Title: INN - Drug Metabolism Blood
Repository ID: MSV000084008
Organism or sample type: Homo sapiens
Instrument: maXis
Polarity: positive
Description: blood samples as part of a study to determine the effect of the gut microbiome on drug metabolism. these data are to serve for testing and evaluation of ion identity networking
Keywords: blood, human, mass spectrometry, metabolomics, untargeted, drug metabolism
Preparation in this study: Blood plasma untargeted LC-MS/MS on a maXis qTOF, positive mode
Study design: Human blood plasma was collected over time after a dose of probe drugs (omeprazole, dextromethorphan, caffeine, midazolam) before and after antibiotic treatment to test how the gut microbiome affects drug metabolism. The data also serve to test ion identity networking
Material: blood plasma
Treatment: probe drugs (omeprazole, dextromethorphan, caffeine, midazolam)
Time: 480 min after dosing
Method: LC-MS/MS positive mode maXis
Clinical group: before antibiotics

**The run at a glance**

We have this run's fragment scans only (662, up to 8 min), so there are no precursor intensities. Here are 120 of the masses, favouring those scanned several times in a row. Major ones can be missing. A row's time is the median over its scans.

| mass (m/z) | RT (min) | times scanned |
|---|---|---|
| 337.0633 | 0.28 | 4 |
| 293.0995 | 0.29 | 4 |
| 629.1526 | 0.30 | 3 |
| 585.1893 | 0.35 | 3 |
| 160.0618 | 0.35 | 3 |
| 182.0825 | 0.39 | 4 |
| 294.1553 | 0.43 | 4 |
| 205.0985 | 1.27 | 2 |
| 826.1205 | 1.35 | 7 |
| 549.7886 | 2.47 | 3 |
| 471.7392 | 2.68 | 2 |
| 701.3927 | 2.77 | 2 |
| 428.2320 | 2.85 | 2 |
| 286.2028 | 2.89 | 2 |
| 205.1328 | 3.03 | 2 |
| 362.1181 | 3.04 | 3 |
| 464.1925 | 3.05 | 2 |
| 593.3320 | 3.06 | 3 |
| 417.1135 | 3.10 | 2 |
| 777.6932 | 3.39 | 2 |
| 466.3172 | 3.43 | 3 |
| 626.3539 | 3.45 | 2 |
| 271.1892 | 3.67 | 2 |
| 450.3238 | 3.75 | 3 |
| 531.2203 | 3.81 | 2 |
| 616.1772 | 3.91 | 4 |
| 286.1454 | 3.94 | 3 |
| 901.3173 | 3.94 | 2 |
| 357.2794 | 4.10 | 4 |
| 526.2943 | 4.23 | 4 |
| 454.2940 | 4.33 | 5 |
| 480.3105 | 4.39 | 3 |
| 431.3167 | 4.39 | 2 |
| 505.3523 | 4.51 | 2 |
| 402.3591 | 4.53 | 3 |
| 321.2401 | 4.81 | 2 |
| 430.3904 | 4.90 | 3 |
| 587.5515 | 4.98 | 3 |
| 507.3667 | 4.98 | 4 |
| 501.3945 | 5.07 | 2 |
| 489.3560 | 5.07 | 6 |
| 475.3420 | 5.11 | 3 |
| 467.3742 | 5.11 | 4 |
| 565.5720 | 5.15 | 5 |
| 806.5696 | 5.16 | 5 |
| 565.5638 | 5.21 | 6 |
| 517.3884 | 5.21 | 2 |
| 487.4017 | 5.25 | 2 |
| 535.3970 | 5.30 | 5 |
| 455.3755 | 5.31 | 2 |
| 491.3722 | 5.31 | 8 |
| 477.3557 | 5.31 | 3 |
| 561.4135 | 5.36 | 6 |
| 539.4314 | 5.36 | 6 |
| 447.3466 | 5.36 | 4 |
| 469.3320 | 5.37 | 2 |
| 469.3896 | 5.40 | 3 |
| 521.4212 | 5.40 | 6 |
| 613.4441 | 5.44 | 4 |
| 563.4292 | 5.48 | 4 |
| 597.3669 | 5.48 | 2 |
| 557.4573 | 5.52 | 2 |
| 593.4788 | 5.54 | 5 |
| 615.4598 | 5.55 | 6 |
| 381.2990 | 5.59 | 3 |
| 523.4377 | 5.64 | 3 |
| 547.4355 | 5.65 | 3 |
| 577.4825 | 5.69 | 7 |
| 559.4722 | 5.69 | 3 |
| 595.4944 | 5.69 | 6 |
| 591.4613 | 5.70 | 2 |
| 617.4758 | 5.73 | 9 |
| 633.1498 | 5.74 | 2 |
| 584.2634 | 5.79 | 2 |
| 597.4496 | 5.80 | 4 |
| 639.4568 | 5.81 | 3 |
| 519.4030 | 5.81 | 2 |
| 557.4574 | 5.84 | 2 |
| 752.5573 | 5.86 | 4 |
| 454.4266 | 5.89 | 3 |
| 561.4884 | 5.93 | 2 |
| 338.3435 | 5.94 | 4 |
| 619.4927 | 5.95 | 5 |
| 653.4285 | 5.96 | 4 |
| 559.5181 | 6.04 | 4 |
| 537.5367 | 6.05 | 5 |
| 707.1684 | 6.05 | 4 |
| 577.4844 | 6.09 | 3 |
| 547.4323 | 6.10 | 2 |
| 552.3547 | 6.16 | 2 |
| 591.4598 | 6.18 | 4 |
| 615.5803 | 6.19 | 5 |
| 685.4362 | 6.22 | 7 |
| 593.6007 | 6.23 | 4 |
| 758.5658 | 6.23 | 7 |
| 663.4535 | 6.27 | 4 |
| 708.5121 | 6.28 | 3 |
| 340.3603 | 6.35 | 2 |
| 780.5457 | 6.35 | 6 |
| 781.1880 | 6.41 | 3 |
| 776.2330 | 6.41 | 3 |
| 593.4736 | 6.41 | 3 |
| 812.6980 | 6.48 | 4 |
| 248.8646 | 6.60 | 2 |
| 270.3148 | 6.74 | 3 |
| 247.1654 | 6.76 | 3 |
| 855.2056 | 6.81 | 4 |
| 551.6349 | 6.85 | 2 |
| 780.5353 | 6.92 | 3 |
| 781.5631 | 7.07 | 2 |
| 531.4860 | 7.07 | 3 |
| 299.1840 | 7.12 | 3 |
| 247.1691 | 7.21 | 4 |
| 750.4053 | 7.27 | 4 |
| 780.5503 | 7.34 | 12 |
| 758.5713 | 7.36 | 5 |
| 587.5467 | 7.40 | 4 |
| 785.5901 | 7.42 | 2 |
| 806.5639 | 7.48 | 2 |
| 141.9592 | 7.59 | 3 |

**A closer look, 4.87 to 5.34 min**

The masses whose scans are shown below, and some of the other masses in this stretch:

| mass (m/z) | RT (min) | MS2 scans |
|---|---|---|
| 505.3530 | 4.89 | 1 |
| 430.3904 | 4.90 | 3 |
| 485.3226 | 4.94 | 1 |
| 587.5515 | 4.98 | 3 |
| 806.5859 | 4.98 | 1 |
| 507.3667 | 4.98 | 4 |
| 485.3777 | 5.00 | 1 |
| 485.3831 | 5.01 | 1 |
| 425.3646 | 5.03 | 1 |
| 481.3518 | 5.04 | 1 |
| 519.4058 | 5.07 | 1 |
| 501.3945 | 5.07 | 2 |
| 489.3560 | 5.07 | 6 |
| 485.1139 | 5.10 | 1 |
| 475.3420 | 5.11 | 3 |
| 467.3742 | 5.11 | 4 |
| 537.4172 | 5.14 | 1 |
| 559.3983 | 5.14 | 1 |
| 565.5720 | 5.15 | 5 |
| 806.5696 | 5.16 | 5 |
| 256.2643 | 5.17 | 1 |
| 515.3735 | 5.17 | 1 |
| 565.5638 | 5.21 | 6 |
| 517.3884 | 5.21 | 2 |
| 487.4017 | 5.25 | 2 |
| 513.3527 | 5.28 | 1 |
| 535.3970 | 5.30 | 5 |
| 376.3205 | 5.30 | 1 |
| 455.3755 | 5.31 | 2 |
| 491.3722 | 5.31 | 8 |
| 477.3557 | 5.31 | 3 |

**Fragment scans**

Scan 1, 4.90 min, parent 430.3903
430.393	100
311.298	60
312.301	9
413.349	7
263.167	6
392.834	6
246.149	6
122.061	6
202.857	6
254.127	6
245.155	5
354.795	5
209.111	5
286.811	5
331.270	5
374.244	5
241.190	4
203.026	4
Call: Ion formula probably C25H52NO4+.

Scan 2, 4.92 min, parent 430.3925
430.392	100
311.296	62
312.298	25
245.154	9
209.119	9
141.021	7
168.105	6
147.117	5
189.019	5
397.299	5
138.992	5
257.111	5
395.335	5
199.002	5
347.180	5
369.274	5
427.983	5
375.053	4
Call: Ion formula probably C25H52NO4+. A better scan would help confirm this. Confidence 0.78.
Peak assignments: 147.117 = C11H15+ | 311.296 = C20H39O2+ | 430.392 = C25H52NO4+ (precursor)

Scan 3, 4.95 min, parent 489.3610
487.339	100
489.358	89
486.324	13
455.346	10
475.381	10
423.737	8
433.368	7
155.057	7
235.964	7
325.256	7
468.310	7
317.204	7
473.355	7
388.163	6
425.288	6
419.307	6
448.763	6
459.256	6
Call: Ion formula probably C30H49O5+. A better scan would help confirm this.

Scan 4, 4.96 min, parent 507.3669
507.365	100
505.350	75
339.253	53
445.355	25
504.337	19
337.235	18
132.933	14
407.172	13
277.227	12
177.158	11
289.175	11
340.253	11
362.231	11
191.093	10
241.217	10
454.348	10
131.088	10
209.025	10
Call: Ion formula probably C28H52NaO6+. A better scan would help confirm this.

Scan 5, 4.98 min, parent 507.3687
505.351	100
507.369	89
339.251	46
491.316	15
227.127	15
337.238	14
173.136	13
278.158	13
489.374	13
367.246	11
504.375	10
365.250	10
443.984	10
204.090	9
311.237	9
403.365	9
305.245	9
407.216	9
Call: Ion formula probably C28H52NaO6+. A better scan would help confirm this.

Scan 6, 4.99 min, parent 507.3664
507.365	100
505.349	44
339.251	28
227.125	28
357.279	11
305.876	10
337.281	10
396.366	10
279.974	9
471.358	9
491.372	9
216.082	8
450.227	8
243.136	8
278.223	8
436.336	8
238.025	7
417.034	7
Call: Ion formula probably C28H52NaO6+. A better scan would help confirm this.

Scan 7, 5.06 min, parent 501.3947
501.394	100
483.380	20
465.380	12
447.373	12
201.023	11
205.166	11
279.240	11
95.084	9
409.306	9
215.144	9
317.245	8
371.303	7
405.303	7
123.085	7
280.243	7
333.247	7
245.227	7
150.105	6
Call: Ion formula probably C32H53O4+. A better scan would help confirm this.

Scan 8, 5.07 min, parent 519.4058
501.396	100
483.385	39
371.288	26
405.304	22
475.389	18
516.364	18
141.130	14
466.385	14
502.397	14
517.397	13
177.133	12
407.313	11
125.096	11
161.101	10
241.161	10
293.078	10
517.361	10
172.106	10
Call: Ion formula probably C32H55O5+. Confidence 0.57.
Peak assignments: 125.096 = C8H13O+ | 241.161 = C17H21O+ | 405.304 = C25H41O4+ | 407.313 = C25H43O4+ | 483.385 = C32H51O3+ | 501.396 = C32H53O4+

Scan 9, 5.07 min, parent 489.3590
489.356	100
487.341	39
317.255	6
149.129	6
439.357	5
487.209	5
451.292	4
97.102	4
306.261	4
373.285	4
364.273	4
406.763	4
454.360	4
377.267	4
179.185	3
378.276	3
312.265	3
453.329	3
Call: The ion is C30H49O5+. A better scan would help confirm this.

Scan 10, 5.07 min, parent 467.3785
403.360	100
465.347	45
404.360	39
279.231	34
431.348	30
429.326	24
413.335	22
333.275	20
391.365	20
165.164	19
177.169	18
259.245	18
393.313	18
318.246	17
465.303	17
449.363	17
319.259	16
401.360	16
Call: Ion formula probably C28H51O5+. A better scan would help confirm this.

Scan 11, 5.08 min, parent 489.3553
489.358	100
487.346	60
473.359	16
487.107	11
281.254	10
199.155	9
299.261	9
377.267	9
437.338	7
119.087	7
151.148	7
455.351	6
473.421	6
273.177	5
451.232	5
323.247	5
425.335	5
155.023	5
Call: The ion is C30H49O5+. A better scan would help confirm this.

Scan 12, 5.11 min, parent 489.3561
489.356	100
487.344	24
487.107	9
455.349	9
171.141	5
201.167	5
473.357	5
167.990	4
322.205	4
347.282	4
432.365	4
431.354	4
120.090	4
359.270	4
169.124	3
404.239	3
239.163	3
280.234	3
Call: The ion is C30H49O5+. A better scan would help confirm this.

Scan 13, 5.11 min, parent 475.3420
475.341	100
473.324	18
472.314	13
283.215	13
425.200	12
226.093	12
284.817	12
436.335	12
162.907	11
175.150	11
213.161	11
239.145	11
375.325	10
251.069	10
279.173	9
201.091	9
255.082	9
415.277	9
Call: Ion formula probably C29H47O5+. A better scan would help confirm this.

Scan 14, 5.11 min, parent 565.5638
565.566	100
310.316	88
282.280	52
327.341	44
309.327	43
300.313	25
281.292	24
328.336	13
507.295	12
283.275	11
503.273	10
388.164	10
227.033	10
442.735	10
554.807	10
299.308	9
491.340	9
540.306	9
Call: The ion is C36H73N2O2+. A better scan would help confirm this.

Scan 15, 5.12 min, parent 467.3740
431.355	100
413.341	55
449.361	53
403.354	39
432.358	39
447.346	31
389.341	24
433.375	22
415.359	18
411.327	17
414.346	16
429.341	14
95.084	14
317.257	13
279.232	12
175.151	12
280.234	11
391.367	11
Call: Ion formula probably C28H51O5+. Confidence 0.86.
Peak assignments: 95.084 = C7H11+ | 279.232 = C18H31O2+ | 389.341 = C26H45O2+ | 403.354 = C27H47O2+ | 413.341 = C28H45O2+ | 431.355 = C28H47O3+ | 449.361 = C28H49O4+

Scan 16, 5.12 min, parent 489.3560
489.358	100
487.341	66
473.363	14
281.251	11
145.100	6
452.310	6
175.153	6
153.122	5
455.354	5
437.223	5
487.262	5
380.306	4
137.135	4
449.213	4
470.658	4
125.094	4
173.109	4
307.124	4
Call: The ion is C30H49O5+. A better scan would help confirm this.

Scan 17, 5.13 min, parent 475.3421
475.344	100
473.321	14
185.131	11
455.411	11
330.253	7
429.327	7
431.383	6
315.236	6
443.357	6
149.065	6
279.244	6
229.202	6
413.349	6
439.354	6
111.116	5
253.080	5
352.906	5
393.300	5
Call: Ion formula probably C29H47O5+. A better scan would help confirm this.

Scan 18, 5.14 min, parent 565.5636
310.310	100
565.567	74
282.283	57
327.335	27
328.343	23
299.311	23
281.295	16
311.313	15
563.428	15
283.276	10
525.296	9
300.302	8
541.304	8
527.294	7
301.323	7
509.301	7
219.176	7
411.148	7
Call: [M+H]+ of C36H72N2O2; a weak lead is N-[2-(hexadecanoylamino)ethyl]octadecanamide, CCCCCCCCCCCCCCCCCC(=O)NCCNC(=O)CCCCCCCCCCCCCCC or something close to it. A better scan would help confirm this. Confidence 0.69.
Peak assignments: 219.176 = C15H23O+ | 281.295 = C18H37N2+ | 283.276 = C17H35N2O+ | 301.323 = C18H41N2O+ | 310.310 = C20H40NO+ | 327.335 = C20H43N2O+ | 565.567 = C36H73N2O2+ (precursor)

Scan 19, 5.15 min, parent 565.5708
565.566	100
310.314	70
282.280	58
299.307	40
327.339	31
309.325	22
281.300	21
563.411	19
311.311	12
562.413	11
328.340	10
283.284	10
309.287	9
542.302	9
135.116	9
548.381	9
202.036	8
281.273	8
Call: [M+H]+ of C36H72N2O2; a weak lead is N-[2-(hexadecanoylamino)ethyl]octadecanamide, CCCCCCCCCCCCCCCCCC(=O)NCCNC(=O)CCCCCCCCCCCCCCC or something close to it. A better scan would help confirm this. Confidence 0.69.
Peak assignments: 135.116 = C10H15+ | 282.280 = C18H36NO+ | 299.307 = C18H39N2O+ | 309.287 = C19H37N2O+ | 309.325 = C20H41N2+ | 310.314 = C20H40NO+ | 327.339 = C20H43N2O+ | 565.566 = C36H73N2O2+ (precursor)

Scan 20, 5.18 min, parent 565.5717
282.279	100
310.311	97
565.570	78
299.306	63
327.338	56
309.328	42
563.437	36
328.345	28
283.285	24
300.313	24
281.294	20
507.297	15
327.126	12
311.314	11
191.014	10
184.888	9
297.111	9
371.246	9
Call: [M+H]+ of C36H72N2O2; a weak lead is N-[2-(hexadecanoylamino)ethyl]octadecanamide, CCCCCCCCCCCCCCCCCC(=O)NCCNC(=O)CCCCCCCCCCCCCCC or something close to it. A better scan would help confirm this. Confidence 0.69.
Peak assignments: 281.294 = C18H37N2+ | 282.279 = C18H36NO+ | 299.306 = C18H39N2O+ | 309.328 = C20H41N2+ | 310.311 = C20H40NO+ | 327.338 = C20H43N2O+ | 565.570 = C36H73N2O2+ (precursor)

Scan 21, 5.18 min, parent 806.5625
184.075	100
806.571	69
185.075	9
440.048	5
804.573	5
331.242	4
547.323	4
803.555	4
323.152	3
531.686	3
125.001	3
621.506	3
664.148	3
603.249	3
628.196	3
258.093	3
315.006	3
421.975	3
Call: C46H81NO8P+; most likely C46H80NO8P as [M+H]+. No structure assigned. Confidence 0.75.

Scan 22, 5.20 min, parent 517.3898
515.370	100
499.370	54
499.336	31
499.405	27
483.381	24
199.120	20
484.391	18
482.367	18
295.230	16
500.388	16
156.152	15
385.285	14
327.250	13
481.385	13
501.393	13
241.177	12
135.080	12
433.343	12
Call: Ion formula probably C32H53O5+. A better scan would help confirm this.

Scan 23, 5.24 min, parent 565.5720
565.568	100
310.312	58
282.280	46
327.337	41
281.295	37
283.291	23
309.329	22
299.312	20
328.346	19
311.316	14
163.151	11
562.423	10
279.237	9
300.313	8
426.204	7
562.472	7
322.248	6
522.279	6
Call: [M+H]+ of C36H72N2O2; a weak lead is N-[2-(hexadecanoylamino)ethyl]octadecanamide, CCCCCCCCCCCCCCCCCC(=O)NCCNC(=O)CCCCCCCCCCCCCCC or something close to it. A better scan would help confirm this. Confidence 0.69.
Peak assignments: 281.295 = C18H37N2+ | 282.280 = C18H36NO+ | 309.329 = C20H41N2+ | 310.312 = C20H40NO+ | 327.337 = C20H43N2O+ | 565.568 = C36H73N2O2+ (precursor)

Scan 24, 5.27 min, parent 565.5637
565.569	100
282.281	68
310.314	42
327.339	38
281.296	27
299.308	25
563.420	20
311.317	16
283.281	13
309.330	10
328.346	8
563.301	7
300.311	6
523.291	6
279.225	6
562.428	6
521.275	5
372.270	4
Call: [M+H]+ of C36H72N2O2; a weak lead is N-[2-(hexadecanoylamino)ethyl]octadecanamide, CCCCCCCCCCCCCCCCCC(=O)NCCNC(=O)CCCCCCCCCCCCCCC or something close to it. Confidence 0.52.
Peak assignments: 281.296 = C18H37N2+ | 282.281 = C18H36NO+ | 299.308 = C18H39N2O+ | 309.330 = C20H41N2+ | 327.339 = C20H43N2O+ | 565.569 = C36H73N2O2+ (precursor)
Possible structures for C36H72N2O2 [M+H]+ (probability): N-[2-(hexadecanoylamino)ethyl]octadecanamide, CCCCCCCCCCCCCCCCCC(=O)NCCNC(=O)CCCCCCCCCCCCCCC (0.40) | none of these (0.60)

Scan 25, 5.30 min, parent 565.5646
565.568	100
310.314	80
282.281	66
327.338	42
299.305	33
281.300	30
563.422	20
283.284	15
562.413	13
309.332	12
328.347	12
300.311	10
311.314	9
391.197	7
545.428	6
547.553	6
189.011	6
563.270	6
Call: Ion formula probably C36H73N2O2+. A better scan would help confirm this.

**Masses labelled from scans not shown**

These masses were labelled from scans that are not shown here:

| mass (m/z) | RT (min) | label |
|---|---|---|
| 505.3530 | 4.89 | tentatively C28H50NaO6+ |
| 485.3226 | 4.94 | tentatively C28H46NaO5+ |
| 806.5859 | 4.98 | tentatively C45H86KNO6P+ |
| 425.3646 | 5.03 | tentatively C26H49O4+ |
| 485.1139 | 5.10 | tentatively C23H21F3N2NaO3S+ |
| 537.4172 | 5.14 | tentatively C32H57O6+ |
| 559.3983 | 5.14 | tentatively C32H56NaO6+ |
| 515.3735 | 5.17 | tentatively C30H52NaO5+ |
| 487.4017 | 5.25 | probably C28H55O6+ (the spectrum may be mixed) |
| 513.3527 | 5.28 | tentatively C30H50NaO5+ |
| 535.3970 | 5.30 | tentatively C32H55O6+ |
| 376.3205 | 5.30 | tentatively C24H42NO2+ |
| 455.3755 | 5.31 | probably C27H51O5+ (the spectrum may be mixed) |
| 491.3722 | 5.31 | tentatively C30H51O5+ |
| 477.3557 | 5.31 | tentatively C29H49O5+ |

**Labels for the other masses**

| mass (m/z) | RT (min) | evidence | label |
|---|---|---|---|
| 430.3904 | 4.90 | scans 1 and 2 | tentatively C25H52NO4+ |
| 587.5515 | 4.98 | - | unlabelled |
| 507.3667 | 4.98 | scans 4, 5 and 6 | tentatively C28H52NaO6+ |
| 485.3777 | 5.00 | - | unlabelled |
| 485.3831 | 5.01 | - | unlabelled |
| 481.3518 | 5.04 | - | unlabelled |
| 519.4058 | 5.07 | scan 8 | tentatively C32H55O5+ |
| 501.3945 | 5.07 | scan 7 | tentatively C32H53O4+ |
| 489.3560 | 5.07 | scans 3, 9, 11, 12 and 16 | tentatively C30H49O5+ |
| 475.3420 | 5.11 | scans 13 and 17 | tentatively C29H47O5+ |
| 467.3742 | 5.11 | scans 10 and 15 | tentatively C28H51O5+ |
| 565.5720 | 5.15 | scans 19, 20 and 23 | tentatively N-[2-(hexadecanoylamino)ethyl]octadecanamide or an isomer, C36H72N2O2 [M+H]+, usually a lab contaminant |
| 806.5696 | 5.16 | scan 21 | probably C46H80NO8P [M+H]+ |
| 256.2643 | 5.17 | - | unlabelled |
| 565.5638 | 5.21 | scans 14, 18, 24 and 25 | tentatively N-[2-(hexadecanoylamino)ethyl]octadecanamide or an isomer, C36H72N2O2 [M+H]+, usually a lab contaminant |
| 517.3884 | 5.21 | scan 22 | tentatively C32H53O5+ |